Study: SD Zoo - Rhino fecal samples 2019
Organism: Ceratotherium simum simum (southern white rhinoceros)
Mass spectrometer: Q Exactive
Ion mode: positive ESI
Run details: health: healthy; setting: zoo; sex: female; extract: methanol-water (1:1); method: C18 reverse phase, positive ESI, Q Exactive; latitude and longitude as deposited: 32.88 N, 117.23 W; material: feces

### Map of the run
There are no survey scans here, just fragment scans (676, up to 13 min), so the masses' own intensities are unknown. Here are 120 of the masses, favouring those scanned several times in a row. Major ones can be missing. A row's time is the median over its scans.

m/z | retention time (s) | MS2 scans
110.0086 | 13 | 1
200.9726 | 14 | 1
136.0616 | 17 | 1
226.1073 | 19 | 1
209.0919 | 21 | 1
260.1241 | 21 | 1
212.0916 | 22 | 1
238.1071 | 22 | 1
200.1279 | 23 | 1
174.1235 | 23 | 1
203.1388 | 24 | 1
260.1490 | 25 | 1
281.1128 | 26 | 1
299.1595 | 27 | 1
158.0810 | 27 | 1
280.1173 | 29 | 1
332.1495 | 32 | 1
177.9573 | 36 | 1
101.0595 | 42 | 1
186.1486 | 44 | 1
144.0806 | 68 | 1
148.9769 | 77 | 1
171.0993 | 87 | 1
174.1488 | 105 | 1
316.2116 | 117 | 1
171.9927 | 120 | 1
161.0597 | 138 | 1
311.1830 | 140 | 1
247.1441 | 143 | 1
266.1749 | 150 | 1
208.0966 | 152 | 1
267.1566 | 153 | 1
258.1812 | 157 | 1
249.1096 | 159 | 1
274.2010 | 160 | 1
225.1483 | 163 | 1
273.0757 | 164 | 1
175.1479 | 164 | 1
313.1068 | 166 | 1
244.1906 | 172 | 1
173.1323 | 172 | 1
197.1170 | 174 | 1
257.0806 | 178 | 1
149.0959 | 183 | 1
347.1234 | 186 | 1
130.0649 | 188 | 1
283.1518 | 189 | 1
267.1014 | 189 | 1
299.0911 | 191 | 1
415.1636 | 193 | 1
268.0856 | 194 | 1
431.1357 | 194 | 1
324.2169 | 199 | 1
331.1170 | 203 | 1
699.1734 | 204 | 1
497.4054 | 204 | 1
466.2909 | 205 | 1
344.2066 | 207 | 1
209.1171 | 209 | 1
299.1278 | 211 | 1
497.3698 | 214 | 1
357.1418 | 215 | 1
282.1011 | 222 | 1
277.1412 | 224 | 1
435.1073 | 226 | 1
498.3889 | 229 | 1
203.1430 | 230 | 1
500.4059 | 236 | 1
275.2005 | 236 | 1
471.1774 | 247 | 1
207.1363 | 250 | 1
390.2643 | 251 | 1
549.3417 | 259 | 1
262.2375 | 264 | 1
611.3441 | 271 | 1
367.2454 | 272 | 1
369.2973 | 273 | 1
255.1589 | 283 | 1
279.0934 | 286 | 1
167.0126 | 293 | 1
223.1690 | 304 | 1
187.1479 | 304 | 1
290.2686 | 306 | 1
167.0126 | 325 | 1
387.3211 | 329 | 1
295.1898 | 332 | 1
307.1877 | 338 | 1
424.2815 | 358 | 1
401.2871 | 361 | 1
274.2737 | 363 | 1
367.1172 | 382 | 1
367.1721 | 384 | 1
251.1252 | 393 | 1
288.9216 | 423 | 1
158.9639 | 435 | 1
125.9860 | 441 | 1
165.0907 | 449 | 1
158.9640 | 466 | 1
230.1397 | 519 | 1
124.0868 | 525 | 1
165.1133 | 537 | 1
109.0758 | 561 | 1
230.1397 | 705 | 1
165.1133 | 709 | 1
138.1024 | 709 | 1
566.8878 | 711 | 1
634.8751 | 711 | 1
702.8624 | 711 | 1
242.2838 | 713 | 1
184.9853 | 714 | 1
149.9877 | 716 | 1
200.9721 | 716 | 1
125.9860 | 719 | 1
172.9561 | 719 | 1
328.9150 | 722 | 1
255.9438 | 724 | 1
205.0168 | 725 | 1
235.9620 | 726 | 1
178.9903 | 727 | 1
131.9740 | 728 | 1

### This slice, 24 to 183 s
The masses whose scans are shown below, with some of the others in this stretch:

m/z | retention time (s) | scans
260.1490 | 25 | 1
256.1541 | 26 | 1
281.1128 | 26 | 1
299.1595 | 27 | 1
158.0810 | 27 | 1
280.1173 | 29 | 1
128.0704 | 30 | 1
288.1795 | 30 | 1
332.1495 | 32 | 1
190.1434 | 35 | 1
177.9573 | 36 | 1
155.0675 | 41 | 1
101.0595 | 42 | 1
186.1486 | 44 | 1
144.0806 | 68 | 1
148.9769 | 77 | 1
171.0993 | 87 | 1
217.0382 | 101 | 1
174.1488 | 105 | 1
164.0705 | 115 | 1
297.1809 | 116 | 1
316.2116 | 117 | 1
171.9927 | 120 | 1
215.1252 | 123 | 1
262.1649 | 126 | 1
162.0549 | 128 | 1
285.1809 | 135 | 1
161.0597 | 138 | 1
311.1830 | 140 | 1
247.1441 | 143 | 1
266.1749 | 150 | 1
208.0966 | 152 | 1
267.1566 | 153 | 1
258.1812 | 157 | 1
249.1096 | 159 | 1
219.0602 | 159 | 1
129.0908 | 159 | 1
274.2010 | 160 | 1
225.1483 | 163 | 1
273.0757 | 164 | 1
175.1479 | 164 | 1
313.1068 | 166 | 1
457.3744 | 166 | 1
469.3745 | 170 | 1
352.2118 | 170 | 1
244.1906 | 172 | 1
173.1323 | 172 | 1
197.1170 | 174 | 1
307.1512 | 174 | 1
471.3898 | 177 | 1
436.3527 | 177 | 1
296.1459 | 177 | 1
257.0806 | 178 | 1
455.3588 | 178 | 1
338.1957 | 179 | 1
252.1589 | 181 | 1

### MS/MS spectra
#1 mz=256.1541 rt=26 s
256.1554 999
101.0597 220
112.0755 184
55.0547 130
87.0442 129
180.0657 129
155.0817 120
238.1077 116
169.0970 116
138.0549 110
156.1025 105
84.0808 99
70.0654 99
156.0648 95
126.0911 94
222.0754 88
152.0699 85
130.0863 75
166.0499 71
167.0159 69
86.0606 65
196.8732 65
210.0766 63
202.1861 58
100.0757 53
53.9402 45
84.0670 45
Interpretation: Likely formula C13H21NO4 ([M+H]+, ion C13H22NO4+).
Assigned peaks:
  55.0547: C4H7+
  70.0654: C4H8N+
  84.0808: C5H10N+
  86.0606: C4H8NO+
  87.0442: C4H7O2+
  100.0757: C5H10NO+
  101.0597: C5H9O2+
  112.0755: C6H10NO+
  126.0911: C7H12NO+
  130.0863: C6H12NO2+
  138.0549: C7H8NO2+
  152.0699: C8H10NO2+
  156.0648: C7H10NO3+
  156.1025: C8H14NO2+
  256.1554: C13H22NO4+ (precursor)

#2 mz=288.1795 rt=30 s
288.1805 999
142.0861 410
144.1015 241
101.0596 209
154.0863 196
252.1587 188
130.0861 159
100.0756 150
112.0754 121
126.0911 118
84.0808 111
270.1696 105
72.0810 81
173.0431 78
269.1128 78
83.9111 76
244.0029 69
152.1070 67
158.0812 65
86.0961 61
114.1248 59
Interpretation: Best ion formula, uncertain: C14H26NO5+. A better scan would help confirm this.
Assigned peaks:
  72.0810: C4H10N+
  84.0808: C5H10N+
  86.0961: C5H12N+
  100.0756: C5H10NO+
  101.0596: C5H9O2+
  112.0754: C6H10NO+
  126.0911: C7H12NO+
  130.0861: C6H12NO2+
  142.0861: C7H12NO2+
  144.1015: C7H14NO2+
  152.1070: C9H14NO+
  154.0863: C8H12NO2+
  158.0812: C7H12NO3+
  252.1587: C14H22NO3+ (loss of 2 H2O)
  270.1696: C14H24NO4+ (loss of H2O)
  288.1805: C14H26NO5+ (precursor)

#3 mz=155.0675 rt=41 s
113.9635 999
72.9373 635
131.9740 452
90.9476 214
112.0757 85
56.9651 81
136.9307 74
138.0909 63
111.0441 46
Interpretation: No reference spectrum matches. No formula scored well.

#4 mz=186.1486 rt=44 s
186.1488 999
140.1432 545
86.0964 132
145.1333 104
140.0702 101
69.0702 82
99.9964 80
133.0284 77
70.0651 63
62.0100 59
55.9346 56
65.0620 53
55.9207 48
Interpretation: Likely formula C10H19NO2 ([M+H]+, ion C10H20NO2+). A better scan would help confirm this.
Assigned peaks:
  69.0702: C5H9+
  70.0651: C4H8N+
  86.0964: C5H12N+
  140.1432: C9H18N+ (loss of CH2O2)
  186.1488: C10H20NO2+ (precursor)

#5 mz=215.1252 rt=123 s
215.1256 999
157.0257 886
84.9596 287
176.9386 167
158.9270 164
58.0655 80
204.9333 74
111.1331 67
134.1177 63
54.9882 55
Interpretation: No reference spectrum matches. No formula scored well. Low-mass fragments fit 134.1177 C6H16NO2+, 58.0655 C3H8N+.

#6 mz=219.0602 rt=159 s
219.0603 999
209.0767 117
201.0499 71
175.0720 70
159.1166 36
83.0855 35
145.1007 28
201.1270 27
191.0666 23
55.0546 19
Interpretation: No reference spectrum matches. No formula scored well. Precursor loses H2O to 201.0499, CO to 191.0666.

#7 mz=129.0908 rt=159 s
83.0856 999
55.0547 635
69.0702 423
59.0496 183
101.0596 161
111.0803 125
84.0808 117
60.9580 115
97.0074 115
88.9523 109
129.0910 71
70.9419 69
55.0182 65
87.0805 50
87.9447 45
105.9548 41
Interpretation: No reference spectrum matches. No formula scored well. Precursor loses H2O to 111.0803, C2H4 to 101.0596, CH2O2 to 83.0856, C2H4O2 to 69.0702. Low-mass fragments fit 111.0803 C7H11O+, 101.0596 C5H9O2+, 87.0805 C5H11O+, 84.0808 C5H10N+, 83.0856 C6H11+, 69.0702 C5H9+, 59.0496 C3H7O+, 55.0547 C4H7+, 55.0182 C3H3O+.

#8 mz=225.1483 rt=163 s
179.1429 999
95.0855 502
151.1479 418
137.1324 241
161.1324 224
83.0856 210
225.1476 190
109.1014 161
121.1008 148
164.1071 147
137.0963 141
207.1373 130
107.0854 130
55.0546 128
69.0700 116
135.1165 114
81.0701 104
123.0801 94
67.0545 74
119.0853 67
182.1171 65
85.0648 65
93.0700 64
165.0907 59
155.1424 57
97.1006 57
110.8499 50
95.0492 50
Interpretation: Likely formula C13H20O3 ([M+H]+, ion C13H21O3+).
Assigned peaks:
  55.0546: C4H7+
  67.0545: C5H7+
  69.0700: C5H9+
  81.0701: C6H9+
  83.0856: C6H11+
  85.0648: C5H9O+
  93.0700: C7H9+
  95.0492: C6H7O+
  95.0855: C7H11+
  97.1006: C7H13+
  107.0854: C8H11+
  109.1014: C8H13+
  119.0853: C9H11+
  121.1008: C9H13+
  123.0801: C8H11O+
  135.1165: C10H15+ (loss of C3H6O3)
  137.0963: C9H13O+ (loss of C4H8O2)
  137.1324: C10H17+ (loss of C3H4O3)
  151.1479: C11H19+ (loss of C2H2O3)
  155.1424: C10H19O+ (loss of C3H2O2)
  161.1324: C12H17+ (loss of CH2O2 + H2O)
  165.0907: C10H13O2+ (loss of C3H8O)
  179.1429: C12H19O+ (loss of CH2O2)
  207.1373: C13H19O2+ (loss of H2O)
  225.1476: C13H21O3+ (precursor)

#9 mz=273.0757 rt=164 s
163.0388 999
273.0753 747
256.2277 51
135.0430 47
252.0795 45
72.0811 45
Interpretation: Ion formula C15H13O5+; adduct and structure open.
Assigned peaks:
  135.0430: C8H7O2+
  163.0388: C9H7O3+
  273.0753: C15H13O5+ (precursor)

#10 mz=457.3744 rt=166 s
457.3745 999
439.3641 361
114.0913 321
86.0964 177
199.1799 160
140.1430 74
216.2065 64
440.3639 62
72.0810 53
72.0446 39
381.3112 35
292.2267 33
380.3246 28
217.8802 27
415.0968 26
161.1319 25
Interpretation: Formula only (level 4): C24H48N4O4, [M+H]+.
Assigned peaks:
  72.0446: C3H6NO+
  72.0810: C4H10N+
  86.0964: C5H12N+
  114.0913: C6H12NO+
  140.1430: C9H18N+
  161.1319: C12H17+
  199.1799: C11H23N2O+
  216.2065: C11H26N3O+
  381.3112: C22H41N2O3+ (loss of C2H8N2O)
  439.3641: C24H47N4O3+ (loss of H2O)
  457.3745: C24H49N4O4+ (precursor)

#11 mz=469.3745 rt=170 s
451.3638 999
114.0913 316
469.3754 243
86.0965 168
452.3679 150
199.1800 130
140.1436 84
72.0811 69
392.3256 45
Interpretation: Ion C25H49N4O4+; neutral C25H48N4O4, RDBE 4; structure open.
Assigned peaks:
  72.0811: C4H10N+
  86.0965: C5H12N+
  114.0913: C6H12NO+
  140.1436: C9H18N+
  199.1800: C11H23N2O+
  451.3638: C25H47N4O3+ (loss of H2O)
  469.3754: C25H49N4O4+ (precursor)

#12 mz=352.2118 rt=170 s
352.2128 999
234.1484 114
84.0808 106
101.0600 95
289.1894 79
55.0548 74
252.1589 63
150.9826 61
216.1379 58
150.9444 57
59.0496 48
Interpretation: Best ion formula, uncertain: C19H30NO5+. A better scan would help confirm this.
Assigned peaks:
  55.0548: C4H7+
  59.0496: C3H7O+
  84.0808: C5H10N+
  101.0600: C5H9O2+
  216.1379: C14H18NO+
  234.1484: C14H20NO2+
  252.1589: C14H22NO3+
  352.2128: C19H30NO5+ (precursor)

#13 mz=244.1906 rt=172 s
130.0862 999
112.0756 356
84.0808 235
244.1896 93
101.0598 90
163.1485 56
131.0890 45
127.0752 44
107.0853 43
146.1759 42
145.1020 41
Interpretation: Likely formula C13H25NO3 ([M+H]+, ion C13H26NO3+).
Assigned peaks:
  84.0808: C5H10N+
  101.0598: C5H9O2+
  107.0853: C8H11+
  112.0756: C6H10NO+
  127.0752: C7H11O2+
  130.0862: C6H12NO2+
  145.1020: C11H13+
  163.1485: C12H19+
  244.1896: C13H26NO3+ (precursor)

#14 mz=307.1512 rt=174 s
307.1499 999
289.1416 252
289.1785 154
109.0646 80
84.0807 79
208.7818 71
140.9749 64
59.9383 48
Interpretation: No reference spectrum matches. No formula scored well. Precursor loses H2O to 289.1416. Low-mass fragments fit 109.0646 C7H9O+, 84.0807 C5H10N+.

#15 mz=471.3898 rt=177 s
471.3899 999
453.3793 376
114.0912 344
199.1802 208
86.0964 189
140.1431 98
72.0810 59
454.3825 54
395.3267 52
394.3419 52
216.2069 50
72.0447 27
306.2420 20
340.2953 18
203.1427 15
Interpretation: Formula C25H50N4O4 ([M+H]+), rings plus double bonds: 3. No structure assigned.
Assigned peaks:
  72.0447: C3H6NO+
  72.0810: C4H10N+
  86.0964: C5H12N+
  114.0912: C6H12NO+
  140.1431: C9H18N+
  199.1802: C11H23N2O+
  203.1427: C14H19O+
  216.2069: C11H26N3O+
  340.2953: C19H38N3O2+
  394.3419: C23H44N3O2+ (loss of C2H7NO2)
  395.3267: C23H43N2O3+ (loss of C2H8N2O)
  453.3793: C25H49N4O3+ (loss of H2O)
  471.3899: C25H51N4O4+ (precursor)

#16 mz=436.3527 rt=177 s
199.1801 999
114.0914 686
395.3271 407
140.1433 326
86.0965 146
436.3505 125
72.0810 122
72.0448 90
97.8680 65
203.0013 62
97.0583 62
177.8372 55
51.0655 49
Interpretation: Best formula C25H45N3O3 as [M+H]+; not identified further.
Assigned peaks:
  72.0448: C3H6NO+
  72.0810: C4H10N+
  86.0965: C5H12N+
  114.0914: C6H12NO+
  140.1433: C9H18N+
  199.1801: C11H23N2O+
  395.3271: C23H43N2O3+ (loss of C2H3N)
  436.3505: C25H46N3O3+ (precursor)

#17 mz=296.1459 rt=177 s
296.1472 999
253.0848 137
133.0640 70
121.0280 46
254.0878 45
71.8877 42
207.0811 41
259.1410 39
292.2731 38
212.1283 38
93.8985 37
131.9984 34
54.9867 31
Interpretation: Best ion formula, uncertain: C13H23NNaO5+. Another ion of the same compound would help confirm this.

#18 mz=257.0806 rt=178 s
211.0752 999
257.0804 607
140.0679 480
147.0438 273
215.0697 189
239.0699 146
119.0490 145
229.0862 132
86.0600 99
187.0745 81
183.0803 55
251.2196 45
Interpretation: Ion formula C15H13O4+; adduct and structure open.
Assigned peaks:
  119.0490: C8H7O+
  147.0438: C9H7O2+
  183.0803: C13H11O+ (loss of C2H2O3)
  187.0745: C12H11O2+ (loss of C3H2O2)
  211.0752: C14H11O2+ (loss of CH2O2)
  215.0697: C13H11O3+ (loss of C2H2O)
  229.0862: C14H13O3+ (loss of CO)
  239.0699: C15H11O3+ (loss of H2O)
  257.0804: C15H13O4+ (precursor)

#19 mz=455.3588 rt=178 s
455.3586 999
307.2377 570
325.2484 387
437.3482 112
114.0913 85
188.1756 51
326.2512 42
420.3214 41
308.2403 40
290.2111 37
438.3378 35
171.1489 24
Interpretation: Best ion formula, uncertain: C24H47N4O4+.
Assigned peaks:
  114.0913: C6H12NO+
  171.1489: C9H19N2O+
  188.1756: C9H22N3O+
  307.2377: C18H31N2O2+
  325.2484: C18H33N2O3+
  420.3214: C24H42N3O3+ (loss of H2O + NH3)
  437.3482: C24H45N4O3+ (loss of H2O)
  455.3586: C24H47N4O4+ (precursor)

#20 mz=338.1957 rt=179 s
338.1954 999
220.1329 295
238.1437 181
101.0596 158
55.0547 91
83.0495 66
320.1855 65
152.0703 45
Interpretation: Ion formula C18H28NO5+; adduct and structure open.
Assigned peaks:
  55.0547: C4H7+
  83.0495: C5H7O+
  101.0596: C5H9O2+
  152.0703: C8H10NO2+
  220.1329: C13H18NO2+
  238.1437: C13H20NO3+
  320.1855: C18H26NO4+ (loss of H2O)
  338.1954: C18H28NO5+ (precursor)
Ranked candidates for C18H27NO5 [M+H]+:
  Neosarranicine, CC=C(C)C(=O)OC1CCN2CCC(COC(=O)C(=CC)CO)C12 0.11
  3,6-tigloyloxy-7-hydroxytropane, CC=C(C)C(=O)OC1CC2C(O)C(OC(=O)C(C)=CC)C(C1)N2C 0.06
  something else 0.83

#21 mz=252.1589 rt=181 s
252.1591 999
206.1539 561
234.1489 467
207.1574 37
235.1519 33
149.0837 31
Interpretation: Likely formula C14H21NO3 ([M+H]+, ion C14H22NO3+).
Assigned peaks:
  206.1539: C13H20NO+ (loss of CH2O2)
  234.1489: C14H20NO2+ (loss of H2O)
  252.1591: C14H22NO3+ (precursor)
Ranked candidates for C14H21NO3 [M+H]+:
  CC(C)CC(NCCc1ccc(O)cc1)C(=O)O 0.10
  8-(5-hydroxy-6-methyl-2-pyridinyl)octanoic acid, Cc1nc(CCCCCCCC(=O)O)ccc1O 0.06
  2-[(2-hydroxy-2-phenylethyl)amino]-4-methylpentanoic acid, CC(C)CC(NCC(O)c1ccccc1)C(=O)O 0.05
  something else 0.79

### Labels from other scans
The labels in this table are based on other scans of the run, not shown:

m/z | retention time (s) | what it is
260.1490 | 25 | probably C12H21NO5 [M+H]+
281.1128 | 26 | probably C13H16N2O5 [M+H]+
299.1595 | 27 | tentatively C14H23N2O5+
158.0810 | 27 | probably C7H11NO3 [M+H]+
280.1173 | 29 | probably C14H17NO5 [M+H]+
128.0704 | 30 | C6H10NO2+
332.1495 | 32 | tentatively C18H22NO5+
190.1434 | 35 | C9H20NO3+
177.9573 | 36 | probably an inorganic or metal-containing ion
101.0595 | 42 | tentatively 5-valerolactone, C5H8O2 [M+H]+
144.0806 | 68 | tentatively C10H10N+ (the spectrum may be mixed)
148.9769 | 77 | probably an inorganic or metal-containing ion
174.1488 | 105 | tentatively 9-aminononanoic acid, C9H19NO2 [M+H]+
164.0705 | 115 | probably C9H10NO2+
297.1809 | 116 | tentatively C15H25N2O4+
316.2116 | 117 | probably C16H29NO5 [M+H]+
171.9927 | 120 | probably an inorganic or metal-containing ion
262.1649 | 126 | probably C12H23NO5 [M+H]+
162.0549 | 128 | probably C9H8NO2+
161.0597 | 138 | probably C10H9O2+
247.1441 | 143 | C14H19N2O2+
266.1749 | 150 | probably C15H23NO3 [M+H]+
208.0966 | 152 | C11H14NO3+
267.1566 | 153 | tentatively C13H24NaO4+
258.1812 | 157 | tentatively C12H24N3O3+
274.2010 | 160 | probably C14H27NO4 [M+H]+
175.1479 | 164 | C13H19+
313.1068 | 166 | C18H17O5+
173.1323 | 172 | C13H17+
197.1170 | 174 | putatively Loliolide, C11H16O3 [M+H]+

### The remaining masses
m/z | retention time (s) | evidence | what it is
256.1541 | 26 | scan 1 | probably C13H21NO4 [M+H]+
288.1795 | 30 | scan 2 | tentatively C14H26NO5+
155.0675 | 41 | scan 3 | unassigned
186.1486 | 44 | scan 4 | probably C10H19NO2 [M+H]+
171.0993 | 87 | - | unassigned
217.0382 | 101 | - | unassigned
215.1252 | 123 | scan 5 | unassigned
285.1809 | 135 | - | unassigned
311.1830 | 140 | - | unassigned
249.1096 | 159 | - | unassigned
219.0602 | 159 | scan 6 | unassigned
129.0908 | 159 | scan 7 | unassigned
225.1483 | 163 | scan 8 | probably C13H20O3 [M+H]+
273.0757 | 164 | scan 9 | C15H13O5+
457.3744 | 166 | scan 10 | probably C24H48N4O4 [M+H]+
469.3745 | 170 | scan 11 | C25H49N4O4+
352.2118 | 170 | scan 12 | tentatively C19H30NO5+
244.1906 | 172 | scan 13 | probably C13H25NO3 [M+H]+
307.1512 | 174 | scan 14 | unassigned
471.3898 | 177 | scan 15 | probably C25H50N4O4 [M+H]+
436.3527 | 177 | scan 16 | probably C25H45N3O3 [M+H]+
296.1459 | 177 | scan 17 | tentatively C13H23NNaO5+
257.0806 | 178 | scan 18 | C15H13O4+
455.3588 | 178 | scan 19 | tentatively C24H47N4O4+
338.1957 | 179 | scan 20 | C18H28NO5+
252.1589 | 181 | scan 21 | probably C14H21NO3 [M+H]+